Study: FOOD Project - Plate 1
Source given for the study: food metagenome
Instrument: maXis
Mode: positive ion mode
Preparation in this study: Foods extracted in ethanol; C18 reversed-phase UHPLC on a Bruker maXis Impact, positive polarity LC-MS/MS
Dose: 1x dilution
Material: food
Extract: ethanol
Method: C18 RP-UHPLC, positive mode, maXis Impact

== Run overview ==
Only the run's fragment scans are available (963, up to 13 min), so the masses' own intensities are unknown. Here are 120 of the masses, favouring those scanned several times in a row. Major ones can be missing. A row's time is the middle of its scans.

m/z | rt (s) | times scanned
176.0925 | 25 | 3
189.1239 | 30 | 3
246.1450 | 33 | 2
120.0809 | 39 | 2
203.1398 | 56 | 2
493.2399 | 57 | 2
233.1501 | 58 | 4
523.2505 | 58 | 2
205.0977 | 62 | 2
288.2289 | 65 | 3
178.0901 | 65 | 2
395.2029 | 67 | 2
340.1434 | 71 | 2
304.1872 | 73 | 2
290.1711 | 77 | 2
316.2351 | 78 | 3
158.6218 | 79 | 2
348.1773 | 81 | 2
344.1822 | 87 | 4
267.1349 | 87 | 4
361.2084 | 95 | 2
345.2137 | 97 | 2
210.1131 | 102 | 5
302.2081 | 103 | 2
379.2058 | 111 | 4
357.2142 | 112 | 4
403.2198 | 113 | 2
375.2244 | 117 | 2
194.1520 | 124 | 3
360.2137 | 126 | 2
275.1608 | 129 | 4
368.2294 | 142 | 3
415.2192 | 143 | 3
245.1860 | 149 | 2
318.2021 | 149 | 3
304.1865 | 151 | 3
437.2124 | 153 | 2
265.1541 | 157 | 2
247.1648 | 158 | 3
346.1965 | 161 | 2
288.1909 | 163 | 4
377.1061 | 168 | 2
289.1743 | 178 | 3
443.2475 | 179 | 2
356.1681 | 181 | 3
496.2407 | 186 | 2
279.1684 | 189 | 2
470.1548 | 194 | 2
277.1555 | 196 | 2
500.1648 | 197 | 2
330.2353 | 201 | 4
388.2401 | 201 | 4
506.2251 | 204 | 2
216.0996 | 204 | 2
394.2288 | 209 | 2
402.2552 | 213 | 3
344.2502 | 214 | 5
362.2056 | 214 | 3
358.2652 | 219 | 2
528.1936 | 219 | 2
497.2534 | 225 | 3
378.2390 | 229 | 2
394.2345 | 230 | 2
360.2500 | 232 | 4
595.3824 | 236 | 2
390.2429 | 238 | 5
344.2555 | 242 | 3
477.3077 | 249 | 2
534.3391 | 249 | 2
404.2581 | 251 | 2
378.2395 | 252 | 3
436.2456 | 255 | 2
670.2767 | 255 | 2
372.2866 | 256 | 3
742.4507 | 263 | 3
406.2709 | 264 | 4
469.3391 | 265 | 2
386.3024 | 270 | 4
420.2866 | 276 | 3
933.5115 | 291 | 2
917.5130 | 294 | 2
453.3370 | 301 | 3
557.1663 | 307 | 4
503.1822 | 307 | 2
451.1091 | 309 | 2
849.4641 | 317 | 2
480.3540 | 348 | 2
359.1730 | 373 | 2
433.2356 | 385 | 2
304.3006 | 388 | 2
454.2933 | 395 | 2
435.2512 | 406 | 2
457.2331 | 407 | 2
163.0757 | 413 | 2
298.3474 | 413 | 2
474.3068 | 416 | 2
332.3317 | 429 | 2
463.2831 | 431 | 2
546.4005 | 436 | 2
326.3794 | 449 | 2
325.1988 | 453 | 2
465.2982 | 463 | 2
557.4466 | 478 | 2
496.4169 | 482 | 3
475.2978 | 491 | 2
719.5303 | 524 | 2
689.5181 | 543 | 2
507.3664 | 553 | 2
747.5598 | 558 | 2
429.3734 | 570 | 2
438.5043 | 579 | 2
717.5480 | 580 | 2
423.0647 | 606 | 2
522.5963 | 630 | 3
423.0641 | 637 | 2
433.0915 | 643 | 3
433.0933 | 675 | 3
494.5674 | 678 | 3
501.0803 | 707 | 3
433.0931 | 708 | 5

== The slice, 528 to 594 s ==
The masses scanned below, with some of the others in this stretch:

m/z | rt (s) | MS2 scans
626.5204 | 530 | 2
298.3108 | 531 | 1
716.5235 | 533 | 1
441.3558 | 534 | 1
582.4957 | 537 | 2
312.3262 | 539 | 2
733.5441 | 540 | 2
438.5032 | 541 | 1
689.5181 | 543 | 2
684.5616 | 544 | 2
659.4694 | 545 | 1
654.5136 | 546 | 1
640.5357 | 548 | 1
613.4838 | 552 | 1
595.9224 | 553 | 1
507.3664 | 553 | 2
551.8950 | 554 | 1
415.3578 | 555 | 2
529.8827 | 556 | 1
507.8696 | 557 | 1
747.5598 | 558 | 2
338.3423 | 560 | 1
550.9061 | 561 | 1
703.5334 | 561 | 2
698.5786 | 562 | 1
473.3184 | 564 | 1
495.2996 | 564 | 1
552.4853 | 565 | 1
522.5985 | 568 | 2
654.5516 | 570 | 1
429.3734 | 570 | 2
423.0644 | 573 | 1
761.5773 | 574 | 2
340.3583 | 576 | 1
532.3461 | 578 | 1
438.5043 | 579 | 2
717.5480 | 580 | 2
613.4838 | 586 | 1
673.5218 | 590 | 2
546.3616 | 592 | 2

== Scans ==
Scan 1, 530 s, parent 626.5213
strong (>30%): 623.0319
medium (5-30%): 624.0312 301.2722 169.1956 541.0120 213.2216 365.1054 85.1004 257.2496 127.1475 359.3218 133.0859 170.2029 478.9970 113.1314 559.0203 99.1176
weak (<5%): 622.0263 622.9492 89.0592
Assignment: By mass alone: 169.1956 C12H25+, 99.1176 C7H15+. No confident formula. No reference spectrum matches.

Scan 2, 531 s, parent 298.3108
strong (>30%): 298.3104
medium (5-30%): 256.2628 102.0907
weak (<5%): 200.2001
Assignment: Mass differences fit C3H6 to 256.2628. Ion C19H40NO+, likely [M+H]+ of C19H39NO; structure open. Estimated probability 0.91. Likely class: Fatty Acyls. A better scan would help confirm this.
Ranked candidates for C19H39NO [M+H]+: Hexadecanoic acid propylamide, CCCCCCCCCCCCCCCC(=O)NCCC (0.20) | N,N-dimethylheptadecanamide, CCCCCCCCCCCCCCCCC(=O)N(C)C (0.10) | not listed (0.70)

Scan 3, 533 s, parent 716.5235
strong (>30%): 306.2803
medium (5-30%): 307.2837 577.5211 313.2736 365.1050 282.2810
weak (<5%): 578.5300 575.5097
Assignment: Ion C39H75NO8P+, likely [M+H]+ of C39H74NO8P; structure open. Estimated probability 0.96. Likely class: Glycerophospholipids.

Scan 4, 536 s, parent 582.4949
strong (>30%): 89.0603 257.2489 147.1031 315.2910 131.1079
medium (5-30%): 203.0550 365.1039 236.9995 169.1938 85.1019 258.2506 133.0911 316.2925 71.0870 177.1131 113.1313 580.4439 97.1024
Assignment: By mass alone: 89.0603 C4H9O2+, 85.1019 C6H13+. No confident formula. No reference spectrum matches.

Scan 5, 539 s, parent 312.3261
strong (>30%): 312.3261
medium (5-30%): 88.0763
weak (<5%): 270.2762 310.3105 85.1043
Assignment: Ion C20H42NO+, likely [M+H]+ of C20H41NO; structure open. Estimated probability 0.85.
Ranked candidates for C20H41NO [M+H]+: 4-hexadecylmorpholine, CCCCCCCCCCCCCCCCN1CCOCC1 (0.15) | not listed (0.85)

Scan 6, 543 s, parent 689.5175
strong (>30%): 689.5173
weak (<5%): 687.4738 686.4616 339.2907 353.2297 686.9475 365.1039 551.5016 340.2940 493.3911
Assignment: The ion is C36H74NaO10+. This ion alone may not settle the call.

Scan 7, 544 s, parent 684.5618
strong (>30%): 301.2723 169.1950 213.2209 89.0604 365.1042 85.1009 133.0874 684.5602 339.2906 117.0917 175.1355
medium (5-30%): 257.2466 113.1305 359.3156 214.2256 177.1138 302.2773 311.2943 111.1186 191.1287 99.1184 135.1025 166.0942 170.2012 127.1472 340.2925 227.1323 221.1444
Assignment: The ion is C36H78NO10+. Estimated probability 0.97. Likely class: Organooxygen compounds.

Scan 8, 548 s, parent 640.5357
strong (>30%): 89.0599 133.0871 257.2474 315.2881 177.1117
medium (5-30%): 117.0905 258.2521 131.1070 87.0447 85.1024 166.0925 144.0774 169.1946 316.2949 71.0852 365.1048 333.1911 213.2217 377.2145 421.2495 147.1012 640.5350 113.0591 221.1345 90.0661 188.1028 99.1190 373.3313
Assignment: Ion C34H74NO9+, likely [M+NH4]+ of C34H70O9; structure open. Estimated probability 0.75.
Ranked candidates for C34H70O9 [M+NH4]+: CCCCCCCCCCCCCCCCCCOCCOCCOCCOCCOCCOCCOCCOCCO (0.43) | CCCCCCCCCCOCCOCCOCCOCCOCCOCCOCCOCCOCCCCCCCC (0.09) | not listed (0.48)

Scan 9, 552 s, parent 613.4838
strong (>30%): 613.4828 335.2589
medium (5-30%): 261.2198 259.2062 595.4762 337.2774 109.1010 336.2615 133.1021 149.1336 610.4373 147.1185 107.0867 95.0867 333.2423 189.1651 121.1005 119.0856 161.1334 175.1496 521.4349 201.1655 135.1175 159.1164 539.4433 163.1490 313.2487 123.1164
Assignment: Ion C39H65O5+, likely [M+H]+ of C39H64O5; structure open. Estimated probability 0.93. Likely class: Glycerolipids.

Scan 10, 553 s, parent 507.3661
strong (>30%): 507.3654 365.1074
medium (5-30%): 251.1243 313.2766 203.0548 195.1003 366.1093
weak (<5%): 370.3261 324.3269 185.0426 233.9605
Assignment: The ion is C28H52NaO6+. A better scan would help confirm this.

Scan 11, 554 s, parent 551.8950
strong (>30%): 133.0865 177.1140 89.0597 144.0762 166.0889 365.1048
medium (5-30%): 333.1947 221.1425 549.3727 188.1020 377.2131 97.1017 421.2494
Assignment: By mass alone: 133.0865 C6H13O3+, 97.1017 C7H13+, 89.0597 C4H9O2+. No confident formula. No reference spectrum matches.

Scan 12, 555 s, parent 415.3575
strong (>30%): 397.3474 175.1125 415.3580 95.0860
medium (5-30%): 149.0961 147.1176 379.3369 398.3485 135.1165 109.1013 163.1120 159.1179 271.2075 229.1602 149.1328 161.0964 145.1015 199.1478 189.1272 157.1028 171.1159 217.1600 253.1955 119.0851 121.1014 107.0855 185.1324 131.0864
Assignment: Mass differences fit H2O to 397.3474, 2 H2O to 379.3369. Ion C28H47O2+, likely [M+H]+ of C28H46O2; structure open. A better scan would help confirm this. Estimated probability 0.86.
Ranked candidates for C28H46O2 [M+H]+: CC(C)C(C)CCC(C)C1CCC2C3C(C=O)=C4CC(O)CCC4(C)C3CCC12C (0.11) | 7-Ketocampesterol, CC(C)C(C)CCC(C)C1CCC2C3C(=O)C=C4CC(O)CCC4(C)C3CCC12C (0.06) | CC(CCCC(C)(C)C)C1CCC2C3C(=O)C=C4CC(O)CCC4(C)C3CCC12C (0.04) | CCC(CCCC1CCC2C3C(=O)C=C4CC(O)CCC4(C)C3CCC12C)C(C)C (0.04) | not listed (0.75)

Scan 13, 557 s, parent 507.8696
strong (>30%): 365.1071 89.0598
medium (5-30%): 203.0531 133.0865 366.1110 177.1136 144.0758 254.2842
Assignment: By mass alone: 133.0865 C6H13O3+, 89.0598 C4H9O2+. No confident formula. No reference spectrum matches.

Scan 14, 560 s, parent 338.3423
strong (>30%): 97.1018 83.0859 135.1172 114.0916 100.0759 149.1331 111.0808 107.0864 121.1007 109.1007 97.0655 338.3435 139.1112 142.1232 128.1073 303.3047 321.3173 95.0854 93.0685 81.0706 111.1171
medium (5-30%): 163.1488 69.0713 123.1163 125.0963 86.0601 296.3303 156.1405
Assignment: Mass differences fit H2O + NH3 to 303.3047. Ion C22H44NO+, likely [M+H]+ of C22H43NO; structure open. Estimated probability 0.96. Likely class: Fatty Acyls.

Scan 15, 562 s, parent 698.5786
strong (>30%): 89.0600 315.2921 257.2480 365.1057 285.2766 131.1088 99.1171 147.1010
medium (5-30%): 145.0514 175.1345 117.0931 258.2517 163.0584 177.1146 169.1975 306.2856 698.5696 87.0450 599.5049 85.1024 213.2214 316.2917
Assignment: Ion formula probably C37H80NO10+. This spectrum alone may not be enough to confirm it. Estimated probability 0.57.

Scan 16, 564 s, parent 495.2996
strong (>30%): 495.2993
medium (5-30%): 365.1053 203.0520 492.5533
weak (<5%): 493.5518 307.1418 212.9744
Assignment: The ion is C29H45NaO3P+. This ion alone may not settle the call.

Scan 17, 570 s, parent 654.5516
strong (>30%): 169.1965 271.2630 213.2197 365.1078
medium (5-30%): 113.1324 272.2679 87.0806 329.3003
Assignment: By mass alone: 113.1324 C8H17+, 87.0806 C5H11O+. No confident formula. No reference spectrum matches.

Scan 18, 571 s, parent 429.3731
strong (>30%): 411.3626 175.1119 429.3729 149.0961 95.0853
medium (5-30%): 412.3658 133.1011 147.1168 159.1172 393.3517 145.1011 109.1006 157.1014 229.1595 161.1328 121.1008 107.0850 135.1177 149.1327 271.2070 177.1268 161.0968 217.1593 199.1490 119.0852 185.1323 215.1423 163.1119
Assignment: Ion C29H49O2+, likely [M+H]+ of C29H48O2; structure open. Estimated probability 0.84. Likely class: Steroids and steroid derivatives.
Ranked candidates for C29H48O2 [M+H]+: CCC(CCC(C)C1CCC2C3C(=O)C=C4CC(O)CCC4(C)C3CCC12C)C(C)C (0.41) | 6alpha-hydroxystigmast-4-en-3-one, CCC(CCC(C)C1CCC2C3CC(O)C4=CC(=O)CCC4(C)C3CCC12C)C(C)C (0.27) | not listed (0.32)

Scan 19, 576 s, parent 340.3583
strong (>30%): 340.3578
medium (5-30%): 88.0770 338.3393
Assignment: The ion is C22H46NO+. A better scan would help confirm this.

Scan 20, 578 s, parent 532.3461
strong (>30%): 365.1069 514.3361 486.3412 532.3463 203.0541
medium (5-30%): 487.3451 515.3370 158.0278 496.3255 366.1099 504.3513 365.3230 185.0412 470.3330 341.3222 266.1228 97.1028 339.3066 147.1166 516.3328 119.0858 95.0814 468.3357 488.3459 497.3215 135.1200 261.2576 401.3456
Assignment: Mass differences fit H2O to 514.3361, CO to 504.3513, 2 H2O to 496.3255, CH2O2 to 486.3412. By mass alone: 147.1166 C11H15+, 119.0858 C9H11+. No confident formula. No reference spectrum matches.

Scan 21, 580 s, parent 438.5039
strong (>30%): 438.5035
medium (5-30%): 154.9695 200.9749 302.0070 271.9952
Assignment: Ion formula probably C30H64N+.

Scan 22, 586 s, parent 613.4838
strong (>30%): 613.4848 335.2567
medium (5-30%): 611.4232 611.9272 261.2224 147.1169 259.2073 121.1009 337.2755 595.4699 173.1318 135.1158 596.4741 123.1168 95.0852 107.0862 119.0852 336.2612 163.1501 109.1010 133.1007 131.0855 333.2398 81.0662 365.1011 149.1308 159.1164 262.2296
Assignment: The ion is C39H65O5+.

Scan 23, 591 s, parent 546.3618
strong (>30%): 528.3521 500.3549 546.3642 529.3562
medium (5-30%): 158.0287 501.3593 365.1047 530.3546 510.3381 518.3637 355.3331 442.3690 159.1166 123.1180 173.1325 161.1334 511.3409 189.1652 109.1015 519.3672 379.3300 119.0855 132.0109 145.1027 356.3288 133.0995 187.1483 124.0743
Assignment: Mass differences fit H2O to 528.3521, CH2O2 to 500.3549. By mass alone: 173.1325 C13H17+, 161.1334 C12H17+, 159.1166 C12H15+, 119.0855 C9H11+, 109.1015 C8H13+. No confident formula. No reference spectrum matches.

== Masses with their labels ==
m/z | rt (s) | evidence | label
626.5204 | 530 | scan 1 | unknown
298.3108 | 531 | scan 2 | probably C19H39NO [M+H]+
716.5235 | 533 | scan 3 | probably C39H74NO8P [M+H]+
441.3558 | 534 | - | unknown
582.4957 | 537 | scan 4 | unknown
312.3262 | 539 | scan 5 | probably C20H41NO [M+H]+
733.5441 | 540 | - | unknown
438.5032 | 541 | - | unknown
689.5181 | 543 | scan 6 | probably C36H74NaO10+
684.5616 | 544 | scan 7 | C36H78NO10+
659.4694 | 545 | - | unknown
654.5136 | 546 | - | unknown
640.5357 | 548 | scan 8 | probably C34H70O9 [M+NH4]+
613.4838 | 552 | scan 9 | probably C39H64O5 [M+H]+
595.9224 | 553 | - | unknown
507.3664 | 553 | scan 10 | probably C28H52NaO6+
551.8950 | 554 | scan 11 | unknown
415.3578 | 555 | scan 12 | probably C28H46O2 [M+H]+
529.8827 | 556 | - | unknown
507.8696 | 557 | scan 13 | unknown
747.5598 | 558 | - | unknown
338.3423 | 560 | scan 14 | probably C22H43NO [M+H]+
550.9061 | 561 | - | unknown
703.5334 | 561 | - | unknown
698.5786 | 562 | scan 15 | tentatively C37H80NO10+
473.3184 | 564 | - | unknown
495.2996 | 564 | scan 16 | probably C29H45NaO3P+
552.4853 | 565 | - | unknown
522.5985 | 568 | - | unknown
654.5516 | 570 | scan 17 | unknown
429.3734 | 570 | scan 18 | probably C29H48O2 [M+H]+
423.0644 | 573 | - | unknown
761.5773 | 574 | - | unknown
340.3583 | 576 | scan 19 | probably C22H46NO+
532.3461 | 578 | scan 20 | unknown
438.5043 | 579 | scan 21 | tentatively C30H64N+
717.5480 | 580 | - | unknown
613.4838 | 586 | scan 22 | probably C39H65O5+
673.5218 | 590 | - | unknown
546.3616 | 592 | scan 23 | unknown